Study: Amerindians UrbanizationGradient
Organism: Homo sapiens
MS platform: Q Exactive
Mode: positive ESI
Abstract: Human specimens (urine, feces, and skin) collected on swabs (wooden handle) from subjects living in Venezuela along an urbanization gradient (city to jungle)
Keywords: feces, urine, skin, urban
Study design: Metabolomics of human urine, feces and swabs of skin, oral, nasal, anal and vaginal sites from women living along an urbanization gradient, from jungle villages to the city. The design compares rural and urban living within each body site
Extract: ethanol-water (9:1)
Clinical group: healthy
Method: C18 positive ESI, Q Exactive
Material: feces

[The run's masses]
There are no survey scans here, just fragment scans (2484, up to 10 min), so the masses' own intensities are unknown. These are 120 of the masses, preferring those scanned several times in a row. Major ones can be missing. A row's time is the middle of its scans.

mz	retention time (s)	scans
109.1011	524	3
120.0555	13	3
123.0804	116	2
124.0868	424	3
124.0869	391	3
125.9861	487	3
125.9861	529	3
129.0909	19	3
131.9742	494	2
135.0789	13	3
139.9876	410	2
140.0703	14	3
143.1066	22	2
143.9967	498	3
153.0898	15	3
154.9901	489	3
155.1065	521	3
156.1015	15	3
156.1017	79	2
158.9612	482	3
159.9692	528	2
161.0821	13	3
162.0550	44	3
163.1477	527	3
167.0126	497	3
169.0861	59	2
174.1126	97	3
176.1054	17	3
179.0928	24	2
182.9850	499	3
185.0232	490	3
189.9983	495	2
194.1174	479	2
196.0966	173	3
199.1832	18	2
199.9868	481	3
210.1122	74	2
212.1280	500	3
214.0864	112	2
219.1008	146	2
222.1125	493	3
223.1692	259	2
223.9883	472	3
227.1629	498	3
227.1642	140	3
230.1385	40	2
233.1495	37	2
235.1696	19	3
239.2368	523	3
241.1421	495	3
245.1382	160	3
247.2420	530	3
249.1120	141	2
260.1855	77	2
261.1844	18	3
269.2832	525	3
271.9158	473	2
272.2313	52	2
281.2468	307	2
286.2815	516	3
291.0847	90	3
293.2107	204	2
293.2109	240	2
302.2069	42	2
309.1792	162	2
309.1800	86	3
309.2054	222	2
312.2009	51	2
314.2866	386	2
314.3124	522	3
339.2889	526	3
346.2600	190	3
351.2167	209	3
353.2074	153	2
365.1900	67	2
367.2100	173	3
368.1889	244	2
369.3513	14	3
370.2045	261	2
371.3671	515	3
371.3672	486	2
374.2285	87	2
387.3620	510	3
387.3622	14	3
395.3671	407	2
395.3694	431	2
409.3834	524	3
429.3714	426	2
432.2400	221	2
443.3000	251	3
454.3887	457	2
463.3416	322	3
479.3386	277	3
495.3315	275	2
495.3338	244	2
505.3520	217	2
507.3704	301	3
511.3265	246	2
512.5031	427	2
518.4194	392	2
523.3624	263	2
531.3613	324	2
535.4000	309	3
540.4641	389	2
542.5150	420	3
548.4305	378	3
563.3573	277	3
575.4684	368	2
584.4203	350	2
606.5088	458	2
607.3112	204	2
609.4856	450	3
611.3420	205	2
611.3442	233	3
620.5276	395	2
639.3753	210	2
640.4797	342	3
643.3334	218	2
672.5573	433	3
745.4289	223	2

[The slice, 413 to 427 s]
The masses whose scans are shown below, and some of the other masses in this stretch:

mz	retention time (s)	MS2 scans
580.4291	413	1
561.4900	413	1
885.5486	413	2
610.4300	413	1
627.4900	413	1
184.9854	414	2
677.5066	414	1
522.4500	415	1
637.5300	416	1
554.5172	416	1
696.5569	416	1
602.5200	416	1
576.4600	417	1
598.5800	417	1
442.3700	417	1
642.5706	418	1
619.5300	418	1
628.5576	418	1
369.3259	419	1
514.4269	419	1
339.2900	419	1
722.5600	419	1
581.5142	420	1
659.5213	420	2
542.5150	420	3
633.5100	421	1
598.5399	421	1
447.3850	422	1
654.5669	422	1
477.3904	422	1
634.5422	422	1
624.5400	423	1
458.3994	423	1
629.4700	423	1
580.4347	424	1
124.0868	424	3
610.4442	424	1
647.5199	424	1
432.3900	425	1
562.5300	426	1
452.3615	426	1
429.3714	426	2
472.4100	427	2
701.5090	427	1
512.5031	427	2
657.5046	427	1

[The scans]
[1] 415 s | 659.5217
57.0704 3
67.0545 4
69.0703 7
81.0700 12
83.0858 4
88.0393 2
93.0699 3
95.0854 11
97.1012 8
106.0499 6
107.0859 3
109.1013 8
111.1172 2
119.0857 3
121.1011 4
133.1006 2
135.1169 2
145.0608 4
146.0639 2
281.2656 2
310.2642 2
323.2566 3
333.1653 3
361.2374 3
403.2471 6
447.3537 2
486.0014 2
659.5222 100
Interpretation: Best ion formula, uncertain: C36H71N2O8+. Another ion of the same compound would help confirm this.
Fragment ions:
- 57.0704 C4H9+
- 67.0545 C5H7+
- 69.0703 C5H9+
- 81.0700 C6H9+
- 83.0858 C6H11+
- 88.0393 C3H6NO2+
- 93.0699 C7H9+
- 95.0854 C7H11+
- 97.1012 C7H13+
- 106.0499 C3H8NO3+
- 107.0859 C8H11+
- 109.1013 C8H13+
- 111.1172 C8H15+
- 119.0857 C9H11+
- 145.0608 C5H9N2O3+
- 310.2642 C23H34+•
- 361.2374 C22H33O4+
- 403.2471 C19H35N2O7+
- 659.5222 precursor

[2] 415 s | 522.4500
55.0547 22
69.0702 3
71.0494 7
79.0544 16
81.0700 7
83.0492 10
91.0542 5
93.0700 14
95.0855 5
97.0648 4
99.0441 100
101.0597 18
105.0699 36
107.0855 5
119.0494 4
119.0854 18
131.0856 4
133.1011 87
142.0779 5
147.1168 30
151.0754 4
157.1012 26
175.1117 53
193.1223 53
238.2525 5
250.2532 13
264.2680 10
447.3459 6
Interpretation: Candidate ion formulas, none certain: C32H60NO4+ 0.75. If C32H60NO4+: fragments: 264.2680 C18H34N+, 250.2532 C17H32N+, 238.2525 C16H32N+, 193.1223 C12H17O2+, 175.1117 C12H15O+, 157.1012 C12H13+, 147.1168 C11H15+, 119.0854 C9H11+, 119.0494 C8H7O+, 107.0855 C8H11+, 105.0699 C8H9+, 101.0597 C5H9O2+, 99.0441 C5H7O2+, 95.0855 C7H11+, 93.0700 C7H9+, 91.0542 C7H7+, 83.0492 C5H7O+, 81.0700 C6H9+, 79.0544 C6H7+, 71.0494 C4H7O+, 55.0547 C4H7+. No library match.

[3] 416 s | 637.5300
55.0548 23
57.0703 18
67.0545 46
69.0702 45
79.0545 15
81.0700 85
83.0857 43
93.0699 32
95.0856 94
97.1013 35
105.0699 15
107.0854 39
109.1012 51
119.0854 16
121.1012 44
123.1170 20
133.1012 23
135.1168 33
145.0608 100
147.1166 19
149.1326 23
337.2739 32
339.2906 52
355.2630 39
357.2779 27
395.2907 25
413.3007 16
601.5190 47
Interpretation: Small ions: 149.1326 C11H17+, 147.1166 C11H15+, 123.1170 C9H15+, 119.0854 C9H11+, 109.1012 C8H13+, 107.0854 C8H11+, 105.0699 C8H9+, 97.1013 C7H13+, 95.0856 C7H11+, 93.0699 C7H9+, 83.0857 C6H11+, 81.0700 C6H9+, 79.0545 C6H7+, 69.0702 C5H9+, 67.0545 C5H7+, 57.0703 C4H9+, 55.0548 C4H7+. Candidate ion formulas, none certain: C41H69N2O3+ 0.19. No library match.

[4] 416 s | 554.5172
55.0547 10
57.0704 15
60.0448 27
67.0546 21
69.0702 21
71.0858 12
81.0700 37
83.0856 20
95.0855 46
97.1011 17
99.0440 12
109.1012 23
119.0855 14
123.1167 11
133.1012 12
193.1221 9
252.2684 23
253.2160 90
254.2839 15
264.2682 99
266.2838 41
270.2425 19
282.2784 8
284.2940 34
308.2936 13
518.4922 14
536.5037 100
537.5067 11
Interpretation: Best ion formula, uncertain: C34H68NO4+. This scan alone may not settle the call.
Fragment ions:
- 55.0547 C4H7+
- 57.0704 C4H9+
- 60.0448 C2H6NO+
- 67.0546 C5H7+
- 69.0702 C5H9+
- 71.0858 C5H11+
- 81.0700 C6H9+
- 83.0856 C6H11+
- 95.0855 C7H11+
- 97.1011 C7H13+
- 99.0440 C5H7O2+
- 109.1012 C8H13+
- 119.0855 C9H11+
- 123.1167 C9H15+
- 193.1221 C12H17O2+
- 252.2684 C17H34N+
- 253.2160 C16H29O2+
- 254.2839 C17H36N+
- 264.2682 C18H34N+
- 266.2838 C18H36N+
- 270.2425 C16H32NO2+
- 282.2784 C18H36NO+
- 284.2940 C18H38NO+
- 308.2936 C20H38NO+
- 518.4922 C34H64NO2+ (2 H2O lost)
- 536.5037 C34H66NO3+ (H2O lost)

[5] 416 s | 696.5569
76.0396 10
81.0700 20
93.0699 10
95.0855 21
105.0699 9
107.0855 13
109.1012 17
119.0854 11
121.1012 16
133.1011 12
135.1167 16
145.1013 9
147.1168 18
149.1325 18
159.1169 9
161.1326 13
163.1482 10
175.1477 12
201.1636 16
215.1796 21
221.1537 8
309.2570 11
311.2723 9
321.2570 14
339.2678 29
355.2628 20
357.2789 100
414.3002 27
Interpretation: Small ions: 163.1482 C12H19+, 161.1326 C12H17+, 159.1169 C12H15+, 149.1325 C11H17+, 147.1168 C11H15+, 145.1013 C11H13+, 119.0854 C9H11+, 109.1012 C8H13+, 107.0855 C8H11+, 105.0699 C8H9+, 95.0855 C7H11+, 93.0699 C7H9+, 81.0700 C6H9+, 76.0396 C2H6NO2+. Candidate ion formulas, none certain: C44H74NO5+ 0.33. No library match.

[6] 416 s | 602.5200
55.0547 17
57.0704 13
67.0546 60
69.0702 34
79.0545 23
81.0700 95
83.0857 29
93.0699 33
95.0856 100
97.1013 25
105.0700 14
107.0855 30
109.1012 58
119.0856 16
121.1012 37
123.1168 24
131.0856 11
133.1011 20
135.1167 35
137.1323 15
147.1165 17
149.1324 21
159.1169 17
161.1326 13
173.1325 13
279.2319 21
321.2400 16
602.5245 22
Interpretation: Small ions: 173.1325 C13H17+, 161.1326 C12H17+, 159.1169 C12H15+, 149.1324 C11H17+, 147.1165 C11H15+, 137.1323 C10H17+, 131.0856 C10H11+, 123.1168 C9H15+, 119.0856 C9H11+, 109.1012 C8H13+, 107.0855 C8H11+, 105.0700 C8H9+, 97.1013 C7H13+, 95.0856 C7H11+, 93.0699 C7H9+, 83.0857 C6H11+, 81.0700 C6H9+, 79.0545 C6H7+, 69.0702 C5H9+, 67.0546 C5H7+, 57.0704 C4H9+, 55.0547 C4H7+. Candidate ion formulas, none certain: C37H68N3O3+ 0.37. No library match.

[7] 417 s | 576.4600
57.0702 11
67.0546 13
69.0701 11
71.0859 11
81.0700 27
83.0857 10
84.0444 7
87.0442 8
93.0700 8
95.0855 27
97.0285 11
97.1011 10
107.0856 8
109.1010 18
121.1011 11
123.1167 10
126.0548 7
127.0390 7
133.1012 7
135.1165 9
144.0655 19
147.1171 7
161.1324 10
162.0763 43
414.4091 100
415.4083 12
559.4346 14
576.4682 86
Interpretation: Neutral losses: NH3 to 559.4346, C6H10O5 to 414.4091. Candidate ion formulas, none certain: C35H62NO5+ 0.88. If C35H62NO5+: fragments: 559.4346 C35H59O5+, 414.4091 C29H52N+, 162.0763 C6H12NO4+, 161.1324 C12H17+, 147.1171 C11H15+, 144.0655 C6H10NO3+, 127.0390 C6H7O3+, 126.0548 C6H8NO2+, 123.1167 C9H15+, 109.1010 C8H13+, 107.0856 C8H11+, 97.1011 C7H13+, 97.0285 C5H5O2+, 95.0855 C7H11+, 93.0700 C7H9+, 87.0442 C4H7O2+, 84.0444 C4H6NO+, 83.0857 C6H11+, 81.0700 C6H9+, 71.0859 C5H11+, 69.0701 C5H9+, 67.0546 C5H7+, 57.0702 C4H9+. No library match.

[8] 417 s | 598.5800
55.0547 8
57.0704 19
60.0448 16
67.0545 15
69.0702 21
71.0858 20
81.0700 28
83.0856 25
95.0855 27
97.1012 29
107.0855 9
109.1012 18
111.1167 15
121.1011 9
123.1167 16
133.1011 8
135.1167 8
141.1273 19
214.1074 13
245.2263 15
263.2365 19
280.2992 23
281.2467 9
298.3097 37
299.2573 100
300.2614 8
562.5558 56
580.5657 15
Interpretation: A weak lead: Cer 37:0;O3, C37H75NO4, [M+H]+.
Fragment ions:
- 55.0547 C4H7+
- 57.0704 C4H9+
- 60.0448 C2H6NO+
- 67.0545 C5H7+
- 69.0702 C5H9+
- 71.0858 C5H11+
- 81.0700 C6H9+
- 83.0856 C6H11+
- 95.0855 C7H11+
- 97.1012 C7H13+
- 107.0855 C8H11+
- 109.1012 C8H13+
- 111.1167 C8H15+
- 123.1167 C9H15+
- 141.1273 C9H17O+
- 245.2263 C18H29+
- 263.2365 C18H31O+
- 280.2992 C19H38N+
- 281.2467 C18H33O2+
- 298.3097 C19H40NO+
- 299.2573 C18H35O3+
- 562.5558 C37H72NO2+ (2 H2O lost)
- 580.5657 C37H74NO3+ (H2O lost)

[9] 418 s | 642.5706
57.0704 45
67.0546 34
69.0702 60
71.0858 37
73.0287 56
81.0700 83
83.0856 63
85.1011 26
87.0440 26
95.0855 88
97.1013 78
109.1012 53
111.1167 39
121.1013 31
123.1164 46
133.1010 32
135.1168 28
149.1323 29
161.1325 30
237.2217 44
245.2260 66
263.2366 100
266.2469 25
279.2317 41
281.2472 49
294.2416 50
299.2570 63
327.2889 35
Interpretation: Best ion formula, uncertain: C38H76NO6+.
Fragment ions:
- 57.0704 C4H9+
- 67.0546 C5H7+
- 69.0702 C5H9+
- 71.0858 C5H11+
- 73.0287 C3H5O2+
- 81.0700 C6H9+
- 83.0856 C6H11+
- 85.1011 C6H13+
- 87.0440 C4H7O2+
- 95.0855 C7H11+
- 97.1013 C7H13+
- 109.1012 C8H13+
- 111.1167 C8H15+
- 123.1164 C9H15+
- 149.1323 C11H17+
- 161.1325 C12H17+
- 237.2217 C16H29O+
- 245.2260 C18H29+
- 263.2366 C18H31O+
- 266.2469 C17H32NO+
- 279.2317 C18H31O2+
- 281.2472 C18H33O2+
- 294.2416 C18H32NO2+
- 299.2570 C18H35O3+
- 327.2889 C20H39O3+

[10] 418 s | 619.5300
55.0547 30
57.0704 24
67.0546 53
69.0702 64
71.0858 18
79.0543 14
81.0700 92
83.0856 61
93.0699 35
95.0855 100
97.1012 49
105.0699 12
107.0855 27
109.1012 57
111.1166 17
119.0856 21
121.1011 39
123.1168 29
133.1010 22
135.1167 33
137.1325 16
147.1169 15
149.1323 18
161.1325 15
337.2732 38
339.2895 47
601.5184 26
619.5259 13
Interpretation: Likely formula C39H70O5 ([M+H]+, ion C39H71O5+).
Fragment ions:
- 55.0547 C4H7+
- 57.0704 C4H9+
- 67.0546 C5H7+
- 69.0702 C5H9+
- 71.0858 C5H11+
- 79.0543 C6H7+
- 81.0700 C6H9+
- 83.0856 C6H11+
- 93.0699 C7H9+
- 95.0855 C7H11+
- 97.1012 C7H13+
- 105.0699 C8H9+
- 107.0855 C8H11+
- 109.1012 C8H13+
- 111.1166 C8H15+
- 119.0856 C9H11+
- 123.1168 C9H15+
- 137.1325 C10H17+
- 147.1169 C11H15+
- 149.1323 C11H17+
- 161.1325 C12H17+
- 337.2732 C21H37O3+
- 339.2895 C21H39O3+
- 601.5184 C39H69O4+ (H2O lost)
- 619.5259 precursor

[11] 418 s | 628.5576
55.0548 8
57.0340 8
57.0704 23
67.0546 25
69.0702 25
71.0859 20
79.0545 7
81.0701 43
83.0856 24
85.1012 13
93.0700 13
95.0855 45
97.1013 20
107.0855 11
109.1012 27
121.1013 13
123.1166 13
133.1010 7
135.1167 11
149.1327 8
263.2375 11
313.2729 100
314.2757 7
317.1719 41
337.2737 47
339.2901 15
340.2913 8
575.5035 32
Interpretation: Small ions: 149.1327 C11H17+, 123.1166 C9H15+, 109.1012 C8H13+, 107.0855 C8H11+, 97.1013 C7H13+, 95.0855 C7H11+, 93.0700 C7H9+, 85.1012 C6H13+, 83.0856 C6H11+, 81.0701 C6H9+, 79.0545 C6H7+, 71.0859 C5H11+, 69.0702 C5H9+, 67.0546 C5H7+, 57.0704 C4H9+, 57.0340 C3H5O+, 55.0548 C4H7+. Formula: undetermined. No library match.

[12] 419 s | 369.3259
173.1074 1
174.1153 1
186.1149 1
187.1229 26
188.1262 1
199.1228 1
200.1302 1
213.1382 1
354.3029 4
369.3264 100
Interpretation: Best ion formula, uncertain: C25H41N2+.
Fragment ions:
- 187.1229 C12H15N2+
- 354.3029 C24H38N2+•
- 369.3264 precursor

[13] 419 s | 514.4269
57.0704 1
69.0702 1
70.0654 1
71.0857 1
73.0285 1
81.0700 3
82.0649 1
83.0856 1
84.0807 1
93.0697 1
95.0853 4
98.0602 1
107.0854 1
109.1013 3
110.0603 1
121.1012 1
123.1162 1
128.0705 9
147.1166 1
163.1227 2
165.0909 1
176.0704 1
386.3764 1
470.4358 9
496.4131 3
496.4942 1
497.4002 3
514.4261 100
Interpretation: Best ion formula, uncertain: C33H56NO3+.
Fragment ions:
- 57.0704 C4H9+
- 69.0702 C5H9+
- 70.0654 C4H8N+
- 71.0857 C5H11+
- 73.0285 C3H5O2+
- 81.0700 C6H9+
- 82.0649 C5H8N+
- 83.0856 C6H11+
- 84.0807 C5H10N+
- 93.0697 C7H9+
- 95.0853 C7H11+
- 98.0602 C5H8NO+
- 107.0854 C8H11+
- 109.1013 C8H13+
- 110.0603 C6H8NO+
- 123.1162 C9H15+
- 128.0705 C6H10NO2+
- 147.1166 C11H15+
- 165.0909 C10H13O2+
- 176.0704 C10H10NO2+
- 386.3764 C27H48N+
- 470.4358 C32H56NO+ (CO2 lost)
- 496.4131 C33H54NO2+ (H2O lost)
- 497.4002 C33H53O3+ (NH3 lost)
- 514.4261 precursor

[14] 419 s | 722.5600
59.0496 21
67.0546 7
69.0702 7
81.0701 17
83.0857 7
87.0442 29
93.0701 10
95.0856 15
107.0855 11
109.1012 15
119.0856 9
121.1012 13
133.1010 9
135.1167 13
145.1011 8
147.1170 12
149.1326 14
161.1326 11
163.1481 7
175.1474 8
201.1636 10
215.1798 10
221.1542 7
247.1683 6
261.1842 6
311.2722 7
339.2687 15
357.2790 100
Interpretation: Small ions: 163.1481 C12H19+, 161.1326 C12H17+, 149.1326 C11H17+, 147.1170 C11H15+, 145.1011 C11H13+, 119.0856 C9H11+, 109.1012 C8H13+, 107.0855 C8H11+, 95.0856 C7H11+, 93.0701 C7H9+, 87.0442 C4H7O2+, 83.0857 C6H11+, 81.0701 C6H9+, 69.0702 C5H9+, 67.0546 C5H7+, 59.0496 C3H7O+. Candidate ion formulas, none certain: C42H76NO8+ 0.10. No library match.

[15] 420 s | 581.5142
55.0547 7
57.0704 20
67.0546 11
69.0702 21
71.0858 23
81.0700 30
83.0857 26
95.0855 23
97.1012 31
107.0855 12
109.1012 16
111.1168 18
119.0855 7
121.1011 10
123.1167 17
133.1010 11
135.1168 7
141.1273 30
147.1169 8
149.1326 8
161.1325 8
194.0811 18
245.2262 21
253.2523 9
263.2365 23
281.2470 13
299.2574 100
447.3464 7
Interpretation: Best ion formula, uncertain: C36H69O5+. Another ion of the same compound would help confirm this.
Fragment ions:
- 55.0547 C4H7+
- 57.0704 C4H9+
- 67.0546 C5H7+
- 69.0702 C5H9+
- 71.0858 C5H11+
- 81.0700 C6H9+
- 83.0857 C6H11+
- 95.0855 C7H11+
- 97.1012 C7H13+
- 107.0855 C8H11+
- 109.1012 C8H13+
- 111.1168 C8H15+
- 119.0855 C9H11+
- 123.1167 C9H15+
- 141.1273 C9H17O+
- 147.1169 C11H15+
- 149.1326 C11H17+
- 161.1325 C12H17+
- 245.2262 C18H29+
- 253.2523 C17H33O+
- 263.2365 C18H31O+
- 281.2470 C18H33O2+
- 299.2574 C18H35O3+

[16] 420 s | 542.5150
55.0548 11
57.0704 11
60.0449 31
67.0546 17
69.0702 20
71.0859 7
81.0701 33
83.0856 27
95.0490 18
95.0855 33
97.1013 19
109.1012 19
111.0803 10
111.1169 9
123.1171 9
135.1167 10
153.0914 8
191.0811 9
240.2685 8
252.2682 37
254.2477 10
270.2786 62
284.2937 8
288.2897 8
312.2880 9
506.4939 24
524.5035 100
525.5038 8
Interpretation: Likely formula C33H67NO4 ([M+H]+, ion C33H68NO4+).
Fragment ions:
- 55.0548 C4H7+
- 57.0704 C4H9+
- 60.0449 C2H6NO+
- 67.0546 C5H7+
- 69.0702 C5H9+
- 71.0859 C5H11+
- 81.0701 C6H9+
- 83.0856 C6H11+
- 95.0490 C6H7O+
- 95.0855 C7H11+
- 97.1013 C7H13+
- 109.1012 C8H13+
- 111.0803 C7H11O+
- 111.1169 C8H15+
- 123.1171 C9H15+
- 153.0914 C9H13O2+
- 240.2685 C16H34N+
- 252.2682 C17H34N+
- 254.2477 C16H32NO+
- 270.2786 C17H36NO+
- 284.2937 C18H38NO+
- 288.2897 C17H38NO2+
- 312.2880 C19H38NO2+
- 506.4939 C33H64NO2+ (2 H2O lost)
- 524.5035 C33H66NO3+ (H2O lost)

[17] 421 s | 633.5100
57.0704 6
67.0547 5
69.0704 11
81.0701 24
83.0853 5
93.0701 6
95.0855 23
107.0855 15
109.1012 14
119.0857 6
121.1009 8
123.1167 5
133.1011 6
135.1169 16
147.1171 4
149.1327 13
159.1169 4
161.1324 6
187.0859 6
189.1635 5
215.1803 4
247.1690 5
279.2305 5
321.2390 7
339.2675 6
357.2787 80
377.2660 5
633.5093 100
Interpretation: Candidate ion formulas, none certain: C39H69O6+ 0.54. Top candidate: [M+H]+ of C39H68O6. If C39H69O6+: assigned product ions: 377.2660 C23H37O4+, 357.2787 C24H37O2+, 339.2675 C24H35O+, 279.2305 C18H31O2+, 247.1690 C16H23O2+, 215.1803 C16H23+, 189.1635 C14H21+, 161.1324 C12H17+, 159.1169 C12H15+, 149.1327 C11H17+, 147.1171 C11H15+, 123.1167 C9H15+, 119.0857 C9H11+, 109.1012 C8H13+, 107.0855 C8H11+, 95.0855 C7H11+, 93.0701 C7H9+, 83.0853 C6H11+, 81.0701 C6H9+, 69.0704 C5H9+, 67.0547 C5H7+, 57.0704 C4H9+. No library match.

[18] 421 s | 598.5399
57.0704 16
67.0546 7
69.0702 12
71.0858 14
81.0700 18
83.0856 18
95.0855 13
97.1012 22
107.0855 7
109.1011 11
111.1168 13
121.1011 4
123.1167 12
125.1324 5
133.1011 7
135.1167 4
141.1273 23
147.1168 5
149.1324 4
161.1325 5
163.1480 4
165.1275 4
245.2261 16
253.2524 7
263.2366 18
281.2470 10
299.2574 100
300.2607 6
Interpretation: Likely formula C36H68O5 ([M+NH4]+, ion C36H72NO5+).
Fragment ions:
- 57.0704 C4H9+
- 67.0546 C5H7+
- 69.0702 C5H9+
- 71.0858 C5H11+
- 81.0700 C6H9+
- 83.0856 C6H11+
- 95.0855 C7H11+
- 97.1012 C7H13+
- 107.0855 C8H11+
- 109.1011 C8H13+
- 111.1168 C8H15+
- 123.1167 C9H15+
- 125.1324 C9H17+
- 141.1273 C9H17O+
- 147.1168 C11H15+
- 149.1324 C11H17+
- 161.1325 C12H17+
- 163.1480 C12H19+
- 165.1275 C11H17O+
- 245.2261 C18H29+
- 253.2524 C17H33O+
- 263.2366 C18H31O+
- 281.2470 C18H33O2+
- 299.2574 C18H35O3+

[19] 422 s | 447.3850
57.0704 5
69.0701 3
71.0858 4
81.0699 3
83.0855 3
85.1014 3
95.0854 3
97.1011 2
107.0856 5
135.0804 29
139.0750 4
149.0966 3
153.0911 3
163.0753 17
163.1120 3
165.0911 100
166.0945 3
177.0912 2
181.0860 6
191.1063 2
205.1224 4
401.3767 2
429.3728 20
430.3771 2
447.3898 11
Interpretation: [M+H]+ of C29H50O3; a weak lead is Tocopherylquinone, CC1=C(C)C(=O)C(CCC(C)(O)CCCC(C)CCCC(C)CCCC(C)C)=C(C)C1=O or something close to it.
Fragment ions:
- 57.0704 C4H9+
- 107.0856 C8H11+
- 135.0804 C9H11O+
- 163.0753 C10H11O2+
- 165.0911 C10H13O2+
- 181.0860 C10H13O3+
- 205.1224 C13H17O2+
- 429.3728 C29H49O2+ (H2O lost)

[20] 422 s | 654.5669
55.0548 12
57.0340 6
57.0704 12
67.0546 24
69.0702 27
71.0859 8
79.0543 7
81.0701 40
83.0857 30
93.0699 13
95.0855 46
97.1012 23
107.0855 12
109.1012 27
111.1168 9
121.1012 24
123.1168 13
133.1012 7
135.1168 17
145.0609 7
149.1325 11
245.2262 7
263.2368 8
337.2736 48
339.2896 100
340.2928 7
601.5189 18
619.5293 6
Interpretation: Best ion formula, uncertain: C39H76NO6+.
Fragment ions:
- 55.0548 C4H7+
- 57.0340 C3H5O+
- 57.0704 C4H9+
- 67.0546 C5H7+
- 69.0702 C5H9+
- 71.0859 C5H11+
- 79.0543 C6H7+
- 81.0701 C6H9+
- 83.0857 C6H11+
- 93.0699 C7H9+
- 95.0855 C7H11+
- 97.1012 C7H13+
- 107.0855 C8H11+
- 109.1012 C8H13+
- 111.1168 C8H15+
- 123.1168 C9H15+
- 149.1325 C11H17+
- 245.2262 C18H29+
- 263.2368 C18H31O+
- 337.2736 C21H37O3+
- 339.2896 C21H39O3+
- 601.5189 C39H69O4+ (2 H2O + NH3 lost)
- 619.5293 C39H71O5+ (H2O + NH3 lost)

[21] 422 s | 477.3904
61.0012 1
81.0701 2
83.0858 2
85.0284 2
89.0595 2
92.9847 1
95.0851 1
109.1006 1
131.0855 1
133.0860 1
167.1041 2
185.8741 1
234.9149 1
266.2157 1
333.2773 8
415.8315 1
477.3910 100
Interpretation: Small ions: 131.0855 C10H11+, 95.0851 C7H11+, 89.0595 C4H9O2+, 85.0284 C4H5O2+, 83.0858 C6H11+, 81.0701 C6H9+. Possible markers: 89.0595 (polyethylene glycol unit). Formula: undetermined. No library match.

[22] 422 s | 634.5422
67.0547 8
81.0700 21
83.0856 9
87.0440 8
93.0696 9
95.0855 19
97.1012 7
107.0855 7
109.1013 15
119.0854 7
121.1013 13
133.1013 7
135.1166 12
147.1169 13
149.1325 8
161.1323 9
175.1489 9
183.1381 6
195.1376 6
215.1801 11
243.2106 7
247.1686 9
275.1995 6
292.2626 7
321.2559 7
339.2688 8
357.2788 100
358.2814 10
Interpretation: Small ions: 161.1323 C12H17+, 149.1325 C11H17+, 147.1169 C11H15+, 119.0854 C9H11+, 109.1013 C8H13+, 107.0855 C8H11+, 97.1012 C7H13+, 95.0855 C7H11+, 93.0696 C7H9+, 87.0440 C4H7O2+, 83.0856 C6H11+, 81.0700 C6H9+, 67.0547 C5H7+. Formula: undetermined. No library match.

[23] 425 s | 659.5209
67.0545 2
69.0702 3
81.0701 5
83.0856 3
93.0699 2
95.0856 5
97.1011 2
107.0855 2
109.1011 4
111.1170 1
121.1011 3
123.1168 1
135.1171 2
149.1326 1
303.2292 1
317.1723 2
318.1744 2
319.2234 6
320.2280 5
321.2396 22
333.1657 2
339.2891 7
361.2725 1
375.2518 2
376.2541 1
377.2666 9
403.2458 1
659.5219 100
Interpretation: Likely formula C39H72O6 ([M+Na]+, ion C39H72NaO6+).
Fragment ions:
- 67.0545 C5H7+
- 69.0702 C5H9+
- 81.0701 C6H9+
- 83.0856 C6H11+
- 93.0699 C7H9+
- 95.0856 C7H11+
- 97.1011 C7H13+
- 107.0855 C8H11+
- 109.1011 C8H13+
- 111.1170 C8H15+
- 123.1168 C9H15+
- 149.1326 C11H17+
- 303.2292 C18H32NaO2+
- 319.2234 C18H32NaO3+
- 321.2396 C18H34NaO3+
- 375.2518 C21H36NaO4+
- 403.2458 C22H36NaO5+
- 659.5219 precursor
Ranked candidates for C39H72O6 [M+Na]+:
- CCCCCCC(O)CC=CCCCCCCCC(=O)OCCCOC(=O)CCCCCCCC=CCC(O)CCCCCC, p=6%
- not listed, p=94%

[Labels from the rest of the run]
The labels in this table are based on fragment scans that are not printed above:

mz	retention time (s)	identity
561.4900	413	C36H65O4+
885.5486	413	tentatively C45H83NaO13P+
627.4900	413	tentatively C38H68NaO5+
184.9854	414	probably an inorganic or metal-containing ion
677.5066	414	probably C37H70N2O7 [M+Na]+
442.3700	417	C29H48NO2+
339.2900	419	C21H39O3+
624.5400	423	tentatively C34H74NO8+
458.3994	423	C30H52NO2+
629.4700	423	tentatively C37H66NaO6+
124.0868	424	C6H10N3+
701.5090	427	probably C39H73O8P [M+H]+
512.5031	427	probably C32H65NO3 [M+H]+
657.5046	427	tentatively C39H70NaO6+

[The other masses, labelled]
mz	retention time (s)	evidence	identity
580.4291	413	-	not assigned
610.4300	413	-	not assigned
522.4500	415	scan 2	not assigned
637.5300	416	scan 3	not assigned
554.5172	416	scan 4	tentatively C34H68NO4+
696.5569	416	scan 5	not assigned
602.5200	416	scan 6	not assigned
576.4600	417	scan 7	not assigned
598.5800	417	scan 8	tentatively Cer 37:0;O3, C37H75NO4 [M+H]+
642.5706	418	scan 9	tentatively C38H76NO6+
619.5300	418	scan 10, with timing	probably [M+H-H2O]+ of the molecule that gives 659.5213 (C39H72O6)
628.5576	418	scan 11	not assigned
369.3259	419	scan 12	tentatively C25H41N2+
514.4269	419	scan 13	tentatively C33H56NO3+
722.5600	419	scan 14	not assigned
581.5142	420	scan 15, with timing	probably [M+H]+ of the molecule that gives 598.5399 (C36H68O5)
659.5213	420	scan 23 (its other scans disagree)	probably C39H72O6 [M+Na]+
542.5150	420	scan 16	probably C33H67NO4 [M+H]+
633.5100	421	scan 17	not assigned
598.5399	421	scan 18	probably C36H68O5 [M+NH4]+
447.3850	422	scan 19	tentatively Tocopherylquinone or an isomer, C29H50O3 [M+H]+
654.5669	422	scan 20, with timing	probably [M+NH4]+ of the molecule that gives 659.5213 (C39H72O6)
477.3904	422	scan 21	not assigned
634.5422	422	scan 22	not assigned
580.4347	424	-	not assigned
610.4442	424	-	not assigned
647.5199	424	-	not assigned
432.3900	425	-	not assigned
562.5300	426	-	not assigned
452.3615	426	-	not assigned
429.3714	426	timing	probably [M+H-H2O]+ of the molecule that gives 447.3850 (tentatively Tocopherylquinone or an isomer)
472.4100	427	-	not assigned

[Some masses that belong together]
- At 420 s, 3 masses probably come from one molecule, C39H72O6: 659.5213 [M+Na]+, 654.5669 [M+NH4]+ and 619.5300 [M+H-H2O]+.
- At 421 s, 2 masses probably come from one molecule, C36H68O5: 598.5399 [M+NH4]+ and 581.5142 [M+H]+.
- At 422 s, 2 masses probably come from one molecule, tentatively Tocopherylquinone or an isomer (C29H50O3): 447.3850 [M+H]+ and 429.3714 [M+H-H2O]+.